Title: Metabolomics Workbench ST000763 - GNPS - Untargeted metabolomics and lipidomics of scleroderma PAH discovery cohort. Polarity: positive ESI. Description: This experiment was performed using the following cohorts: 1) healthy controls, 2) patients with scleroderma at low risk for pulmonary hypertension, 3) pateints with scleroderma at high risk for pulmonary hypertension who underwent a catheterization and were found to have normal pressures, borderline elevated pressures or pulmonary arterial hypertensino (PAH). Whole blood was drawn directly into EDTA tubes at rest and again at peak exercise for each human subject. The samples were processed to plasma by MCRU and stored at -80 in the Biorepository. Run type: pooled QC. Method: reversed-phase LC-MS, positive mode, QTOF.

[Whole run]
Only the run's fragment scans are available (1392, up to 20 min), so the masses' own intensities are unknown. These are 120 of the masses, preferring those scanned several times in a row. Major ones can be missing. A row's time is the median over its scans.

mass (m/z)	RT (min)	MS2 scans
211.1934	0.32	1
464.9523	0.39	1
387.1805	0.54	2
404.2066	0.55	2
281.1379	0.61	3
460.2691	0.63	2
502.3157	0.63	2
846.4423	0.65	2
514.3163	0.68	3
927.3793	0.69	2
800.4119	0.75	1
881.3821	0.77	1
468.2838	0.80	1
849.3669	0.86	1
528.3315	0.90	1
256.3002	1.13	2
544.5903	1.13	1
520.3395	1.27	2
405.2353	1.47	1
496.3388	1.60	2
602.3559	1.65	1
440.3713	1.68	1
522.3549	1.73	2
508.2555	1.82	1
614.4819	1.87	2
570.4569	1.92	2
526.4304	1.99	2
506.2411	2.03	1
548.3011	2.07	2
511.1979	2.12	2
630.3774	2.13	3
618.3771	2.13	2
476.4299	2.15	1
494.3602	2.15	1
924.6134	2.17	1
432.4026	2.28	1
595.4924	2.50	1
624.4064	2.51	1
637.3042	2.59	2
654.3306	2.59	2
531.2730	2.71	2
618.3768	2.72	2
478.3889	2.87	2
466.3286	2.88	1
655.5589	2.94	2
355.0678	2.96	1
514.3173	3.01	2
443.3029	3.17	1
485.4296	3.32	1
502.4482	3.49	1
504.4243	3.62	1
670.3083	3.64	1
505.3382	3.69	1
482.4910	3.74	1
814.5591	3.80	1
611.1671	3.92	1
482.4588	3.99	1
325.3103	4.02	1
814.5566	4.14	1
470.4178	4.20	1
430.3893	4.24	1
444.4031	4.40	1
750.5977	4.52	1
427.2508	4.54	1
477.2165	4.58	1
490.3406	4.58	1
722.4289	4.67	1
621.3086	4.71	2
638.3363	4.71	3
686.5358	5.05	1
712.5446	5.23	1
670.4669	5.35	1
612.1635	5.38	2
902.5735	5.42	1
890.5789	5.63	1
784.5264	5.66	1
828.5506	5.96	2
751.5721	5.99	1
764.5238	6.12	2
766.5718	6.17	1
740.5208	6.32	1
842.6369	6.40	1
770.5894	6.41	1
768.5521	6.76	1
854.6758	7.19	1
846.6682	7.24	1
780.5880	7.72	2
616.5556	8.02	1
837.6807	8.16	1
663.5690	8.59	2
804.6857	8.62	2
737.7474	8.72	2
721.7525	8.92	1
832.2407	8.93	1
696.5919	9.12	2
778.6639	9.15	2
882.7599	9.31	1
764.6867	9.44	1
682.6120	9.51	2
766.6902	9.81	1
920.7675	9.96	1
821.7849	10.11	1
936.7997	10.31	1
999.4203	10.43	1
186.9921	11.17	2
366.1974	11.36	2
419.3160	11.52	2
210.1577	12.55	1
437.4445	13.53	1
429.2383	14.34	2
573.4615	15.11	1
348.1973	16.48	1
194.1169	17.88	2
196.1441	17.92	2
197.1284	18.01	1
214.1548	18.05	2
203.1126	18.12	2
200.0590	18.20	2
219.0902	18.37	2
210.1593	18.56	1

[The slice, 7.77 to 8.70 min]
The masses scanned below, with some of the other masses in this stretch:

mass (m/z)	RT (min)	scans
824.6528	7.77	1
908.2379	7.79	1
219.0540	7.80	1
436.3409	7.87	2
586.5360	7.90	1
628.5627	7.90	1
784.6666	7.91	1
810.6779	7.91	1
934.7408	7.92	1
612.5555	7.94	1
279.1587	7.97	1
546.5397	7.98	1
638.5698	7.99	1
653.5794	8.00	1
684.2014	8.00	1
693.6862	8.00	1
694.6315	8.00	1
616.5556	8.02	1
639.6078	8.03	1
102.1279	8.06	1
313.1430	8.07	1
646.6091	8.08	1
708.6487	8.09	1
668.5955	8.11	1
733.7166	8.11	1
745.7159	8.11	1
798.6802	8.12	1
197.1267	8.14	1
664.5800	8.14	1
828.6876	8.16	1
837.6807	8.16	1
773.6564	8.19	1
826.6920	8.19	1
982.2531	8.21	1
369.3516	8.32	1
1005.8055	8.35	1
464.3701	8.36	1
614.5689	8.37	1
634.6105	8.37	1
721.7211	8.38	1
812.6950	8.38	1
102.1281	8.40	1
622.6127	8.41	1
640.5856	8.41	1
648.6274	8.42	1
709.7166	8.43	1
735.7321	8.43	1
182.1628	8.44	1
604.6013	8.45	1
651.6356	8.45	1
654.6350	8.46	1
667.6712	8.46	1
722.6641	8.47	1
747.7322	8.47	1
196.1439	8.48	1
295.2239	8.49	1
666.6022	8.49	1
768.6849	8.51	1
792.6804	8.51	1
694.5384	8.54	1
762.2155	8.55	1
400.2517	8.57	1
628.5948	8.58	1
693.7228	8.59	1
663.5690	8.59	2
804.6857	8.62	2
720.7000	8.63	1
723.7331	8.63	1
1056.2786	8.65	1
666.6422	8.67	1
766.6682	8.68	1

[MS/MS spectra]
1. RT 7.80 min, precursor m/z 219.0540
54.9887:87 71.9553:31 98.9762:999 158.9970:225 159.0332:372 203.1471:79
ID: Likely metal adduct ion.

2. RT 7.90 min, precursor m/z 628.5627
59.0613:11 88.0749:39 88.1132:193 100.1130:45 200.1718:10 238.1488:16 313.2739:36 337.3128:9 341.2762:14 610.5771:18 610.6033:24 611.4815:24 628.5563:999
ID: Low-mass fragments fit 100.1130 C6H14N+, 88.0749 C4H10NO+, 59.0613 C2H7N2+.

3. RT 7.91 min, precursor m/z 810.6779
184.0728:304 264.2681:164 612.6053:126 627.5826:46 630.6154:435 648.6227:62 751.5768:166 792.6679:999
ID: Losses from the precursor: H2O to 792.6679, C6H12O6 to 630.6154.

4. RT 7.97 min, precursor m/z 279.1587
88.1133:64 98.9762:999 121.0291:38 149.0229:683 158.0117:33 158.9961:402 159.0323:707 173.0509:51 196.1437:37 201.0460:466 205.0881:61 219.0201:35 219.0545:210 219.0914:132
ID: Likely calcium adduct ion: CaC10H27N2O4+.

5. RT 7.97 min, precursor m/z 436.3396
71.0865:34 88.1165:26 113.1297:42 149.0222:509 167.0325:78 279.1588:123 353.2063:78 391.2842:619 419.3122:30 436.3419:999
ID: Likely formula C26H42O4 ([M+NH4]+, ion C26H46NO4+). This scan alone may not settle the call.
Assigned peaks:
- 436.3419 C26H46NO4+ (precursor)
- 391.2842 C24H39O4+ (loss of C2H7N)
- 279.1588 C16H23O4+
- 71.0865 C5H11+

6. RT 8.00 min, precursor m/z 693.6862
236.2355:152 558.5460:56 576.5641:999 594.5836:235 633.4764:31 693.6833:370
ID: Formula candidates: C44H89N2O3+ 0.34.

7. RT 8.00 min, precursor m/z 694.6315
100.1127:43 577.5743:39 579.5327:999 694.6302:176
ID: Tentative composition C43H84NO5+.
Assigned peaks:
- 694.6302 C43H84NO5+ (precursor)
- 579.5327 C37H71O4+
- 100.1127 C6H14N+

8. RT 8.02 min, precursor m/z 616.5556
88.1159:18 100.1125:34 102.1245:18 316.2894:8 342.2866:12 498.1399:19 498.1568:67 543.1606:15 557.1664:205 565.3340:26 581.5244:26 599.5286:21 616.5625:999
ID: Losses from the precursor: NH3 to 599.5286. Low-mass fragments fit 100.1125 C6H14N+.

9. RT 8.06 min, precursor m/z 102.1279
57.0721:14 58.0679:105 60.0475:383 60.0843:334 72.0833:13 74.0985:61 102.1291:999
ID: Tentative composition C6H16N+.

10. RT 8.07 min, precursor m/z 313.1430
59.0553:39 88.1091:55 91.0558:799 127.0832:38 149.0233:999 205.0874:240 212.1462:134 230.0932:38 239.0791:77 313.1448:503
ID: Ion formula C19H21O4+; adduct and structure open. This scan alone may not settle the call.

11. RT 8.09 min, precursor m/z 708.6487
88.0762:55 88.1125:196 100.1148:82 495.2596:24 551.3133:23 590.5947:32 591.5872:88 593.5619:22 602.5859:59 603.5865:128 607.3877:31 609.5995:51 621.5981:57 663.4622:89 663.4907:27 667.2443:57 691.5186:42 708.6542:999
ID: Low-mass fragments fit 88.1125 C5H14N+, 88.0762 C4H10NO+.

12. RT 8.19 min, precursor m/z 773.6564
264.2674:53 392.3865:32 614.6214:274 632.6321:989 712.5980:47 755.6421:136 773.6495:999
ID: A weak lead: PE-Cer 42:1;O2, C44H89N2O6P, [M+H]+.
Assigned peaks:
- 773.6495 C44H90N2O6P+ (precursor)
- 755.6421 C44H88N2O5P+ (loss of H2O)
- 712.5980 C42H83NO5P+ (loss of C2H7NO)
- 632.6321 C42H82NO2+
- 614.6214 C42H80NO+
- 264.2674 C18H34N+

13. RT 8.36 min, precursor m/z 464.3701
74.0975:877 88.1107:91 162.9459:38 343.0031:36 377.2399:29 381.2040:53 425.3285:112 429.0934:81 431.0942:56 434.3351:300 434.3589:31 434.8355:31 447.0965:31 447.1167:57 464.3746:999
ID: Tentative composition C28H50NO4+. This scan alone may not settle the call.

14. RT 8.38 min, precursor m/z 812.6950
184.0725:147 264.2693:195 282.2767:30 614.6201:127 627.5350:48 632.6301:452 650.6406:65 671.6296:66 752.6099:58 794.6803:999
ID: Ion formula C48H94NO8+; adduct and structure open. This scan alone may not settle the call.

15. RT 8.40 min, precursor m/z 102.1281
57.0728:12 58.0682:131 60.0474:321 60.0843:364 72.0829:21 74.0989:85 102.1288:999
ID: Tentative composition C6H16N+.

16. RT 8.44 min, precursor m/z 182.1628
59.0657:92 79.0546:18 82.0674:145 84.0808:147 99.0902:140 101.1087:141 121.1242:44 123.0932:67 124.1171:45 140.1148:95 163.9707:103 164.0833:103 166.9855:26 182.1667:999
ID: No annotation.

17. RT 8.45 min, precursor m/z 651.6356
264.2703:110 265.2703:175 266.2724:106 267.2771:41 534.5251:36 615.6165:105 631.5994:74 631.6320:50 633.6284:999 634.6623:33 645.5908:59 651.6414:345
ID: Likely formula C41H79NO3 ([M+NH4]+, ion C41H83N2O3+). This scan alone may not settle the call.
Assigned peaks:
- 651.6414 C41H83N2O3+ (precursor)
- 633.6284 C41H81N2O2+ (loss of H2O)
- 615.6165 C41H79N2O+ (loss of 2 H2O)

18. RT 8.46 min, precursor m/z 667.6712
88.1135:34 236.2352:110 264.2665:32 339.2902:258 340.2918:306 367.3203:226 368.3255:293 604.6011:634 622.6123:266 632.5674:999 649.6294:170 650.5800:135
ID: Tentative composition C42H87N2O3+. Another ion of the same compound would help confirm this.

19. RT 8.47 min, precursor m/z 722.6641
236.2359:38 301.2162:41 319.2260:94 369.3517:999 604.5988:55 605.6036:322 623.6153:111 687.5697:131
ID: Tentative composition C45H88NO5+.
Assigned peaks:
- 623.6153 C44H79O+
- 605.6036 C44H77+
- 369.3517 C27H45+
- 319.2260 C20H31O3+
- 301.2162 C20H29O2+

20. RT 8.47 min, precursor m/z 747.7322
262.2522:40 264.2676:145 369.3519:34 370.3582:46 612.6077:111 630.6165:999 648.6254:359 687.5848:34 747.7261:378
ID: A weak lead: Cer 48:3;O2, C48H91NO3, [M+NH4]+.
Assigned peaks:
- 747.7261 C48H95N2O3+ (precursor)
- 630.6165 C42H80NO2+
- 264.2676 C18H34N+

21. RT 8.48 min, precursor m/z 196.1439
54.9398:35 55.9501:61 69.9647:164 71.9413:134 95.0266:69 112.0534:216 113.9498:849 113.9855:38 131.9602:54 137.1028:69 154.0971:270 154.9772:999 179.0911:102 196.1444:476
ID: Tentative composition C10H18N3O+. Another ion of the same compound would help confirm this. Much of the strong signal is not assigned to this ion.

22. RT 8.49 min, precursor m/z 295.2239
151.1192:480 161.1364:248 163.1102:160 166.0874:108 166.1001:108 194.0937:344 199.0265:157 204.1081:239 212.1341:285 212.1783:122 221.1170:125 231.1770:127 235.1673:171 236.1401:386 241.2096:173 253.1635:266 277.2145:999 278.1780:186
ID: Losses from the precursor: H2O to 277.2145.

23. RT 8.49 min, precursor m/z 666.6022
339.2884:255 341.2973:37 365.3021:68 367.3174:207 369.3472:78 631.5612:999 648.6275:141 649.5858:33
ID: Tentative composition C41H80NO5+. This scan alone may not settle the call.

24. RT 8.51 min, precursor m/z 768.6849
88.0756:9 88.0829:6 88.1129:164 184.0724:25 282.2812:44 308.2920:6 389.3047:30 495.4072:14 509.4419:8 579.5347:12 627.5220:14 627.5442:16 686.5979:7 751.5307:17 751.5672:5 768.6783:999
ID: Low-mass fragments fit 88.1129 C5H14N+, 88.0756 C4H10NO+.

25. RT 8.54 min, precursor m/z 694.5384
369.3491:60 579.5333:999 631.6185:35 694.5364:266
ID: Ion formula C37H77NO8P+; adduct and structure open. This scan alone may not settle the call.

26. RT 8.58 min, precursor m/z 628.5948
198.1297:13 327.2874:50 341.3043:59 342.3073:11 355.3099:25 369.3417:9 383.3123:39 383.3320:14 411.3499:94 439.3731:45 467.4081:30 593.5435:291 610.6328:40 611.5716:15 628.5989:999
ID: Ion formula C40H79NNaO2+; adduct and structure open. Another ion of the same compound would help confirm this.

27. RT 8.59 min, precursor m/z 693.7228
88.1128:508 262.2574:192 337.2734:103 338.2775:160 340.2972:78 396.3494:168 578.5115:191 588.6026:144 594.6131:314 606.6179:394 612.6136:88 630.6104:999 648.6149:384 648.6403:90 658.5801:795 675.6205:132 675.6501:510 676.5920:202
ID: Likely inorganic or metal-containing ion.

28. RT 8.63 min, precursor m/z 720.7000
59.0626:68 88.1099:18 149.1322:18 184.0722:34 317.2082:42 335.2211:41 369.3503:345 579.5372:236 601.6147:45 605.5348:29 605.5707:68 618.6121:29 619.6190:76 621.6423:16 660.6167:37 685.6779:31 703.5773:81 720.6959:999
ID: Low-mass fragments fit 149.1322 C11H17+. Formula candidates: C50H90NO+ 0.36.

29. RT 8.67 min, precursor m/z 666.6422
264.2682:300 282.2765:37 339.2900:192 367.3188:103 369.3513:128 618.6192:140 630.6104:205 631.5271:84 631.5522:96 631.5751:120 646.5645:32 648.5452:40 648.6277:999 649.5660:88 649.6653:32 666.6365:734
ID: Likely the lipid Cer 42:1;O3 (C42H83NO4, [M+H]+). This scan alone may not settle the call.
Assigned peaks:
- 666.6365 C42H84NO4+ (precursor)
- 648.6277 C42H82NO3+ (loss of H2O)
- 618.6192 C41H80NO2+ (loss of CH4O2)
- 367.3188 C23H43O3+
- 339.2900 C21H39O3+
- 264.2682 C18H34N+

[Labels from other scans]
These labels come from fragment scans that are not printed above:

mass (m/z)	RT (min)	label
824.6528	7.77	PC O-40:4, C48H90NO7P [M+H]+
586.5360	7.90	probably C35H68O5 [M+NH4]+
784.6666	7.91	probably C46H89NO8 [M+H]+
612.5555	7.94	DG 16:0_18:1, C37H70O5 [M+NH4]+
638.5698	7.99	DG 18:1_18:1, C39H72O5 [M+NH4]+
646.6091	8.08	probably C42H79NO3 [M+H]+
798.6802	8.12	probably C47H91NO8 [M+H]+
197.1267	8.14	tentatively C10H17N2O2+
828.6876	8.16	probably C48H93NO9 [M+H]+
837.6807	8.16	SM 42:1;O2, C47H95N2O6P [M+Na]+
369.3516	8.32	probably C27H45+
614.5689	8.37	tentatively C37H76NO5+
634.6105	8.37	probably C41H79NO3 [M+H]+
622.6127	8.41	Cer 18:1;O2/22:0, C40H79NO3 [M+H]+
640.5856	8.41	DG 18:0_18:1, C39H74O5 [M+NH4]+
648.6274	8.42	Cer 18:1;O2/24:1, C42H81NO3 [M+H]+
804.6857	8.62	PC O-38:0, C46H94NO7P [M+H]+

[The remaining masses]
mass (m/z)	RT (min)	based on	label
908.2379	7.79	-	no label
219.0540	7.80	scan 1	probably a metal adduct ion
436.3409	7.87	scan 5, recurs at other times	probably C26H42O4 [M+NH4]+ (perhaps background, or a peak's tail)
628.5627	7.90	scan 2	no label
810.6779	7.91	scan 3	no label
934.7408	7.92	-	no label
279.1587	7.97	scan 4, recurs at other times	probably a calcium adduct ion (perhaps background, or a peak's tail)
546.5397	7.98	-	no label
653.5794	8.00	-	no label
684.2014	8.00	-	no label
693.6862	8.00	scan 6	no label
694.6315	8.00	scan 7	tentatively C43H84NO5+
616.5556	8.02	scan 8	no label
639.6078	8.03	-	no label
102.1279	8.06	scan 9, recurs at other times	tentatively C6H16N+ (perhaps background, or a peak's tail)
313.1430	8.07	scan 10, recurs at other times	probably C19H21O4+ (perhaps background, or a peak's tail)
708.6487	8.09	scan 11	no label
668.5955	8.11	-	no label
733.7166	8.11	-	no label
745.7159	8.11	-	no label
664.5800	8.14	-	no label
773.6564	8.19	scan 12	tentatively PE-Cer 42:1;O2, C44H89N2O6P [M+H]+
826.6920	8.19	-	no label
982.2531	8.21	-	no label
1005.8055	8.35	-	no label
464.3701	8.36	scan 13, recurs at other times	tentatively C28H50NO4+ (perhaps background, or a peak's tail)
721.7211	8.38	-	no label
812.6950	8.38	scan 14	probably C48H94NO8+
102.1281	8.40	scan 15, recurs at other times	tentatively C6H16N+ (perhaps background, or a peak's tail)
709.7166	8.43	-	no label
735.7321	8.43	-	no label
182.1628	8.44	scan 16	no label
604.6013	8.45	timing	probably [M+H-H2O]+ of the molecule that gives 622.6127 (Cer 18:1;O2/22:0)
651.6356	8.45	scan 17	probably C41H79NO3 [M+NH4]+
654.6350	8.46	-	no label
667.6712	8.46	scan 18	tentatively C42H87N2O3+
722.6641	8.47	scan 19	tentatively C45H88NO5+
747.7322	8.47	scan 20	tentatively Cer 48:3;O2, C48H91NO3 [M+NH4]+
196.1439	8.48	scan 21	tentatively C10H18N3O+ (the spectrum may be mixed)
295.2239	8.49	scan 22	no label
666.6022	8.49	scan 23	tentatively C41H80NO5+
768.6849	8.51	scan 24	no label
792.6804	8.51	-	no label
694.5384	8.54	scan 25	probably C37H77NO8P+
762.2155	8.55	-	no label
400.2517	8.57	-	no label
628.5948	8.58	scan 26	probably C40H79NNaO2+
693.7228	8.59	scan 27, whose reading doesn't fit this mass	no label
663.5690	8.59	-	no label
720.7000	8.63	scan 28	no label
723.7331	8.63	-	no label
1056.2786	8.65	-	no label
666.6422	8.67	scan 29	likely Cer 42:1;O3, C42H83NO4 [M+H]+
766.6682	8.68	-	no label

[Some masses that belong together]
- At 8.41 min, 2 masses probably come from one molecule, Cer 18:1;O2/22:0 (C40H79NO3): 622.6127 [M+H]+ and 604.6013 [M+H-H2O]+.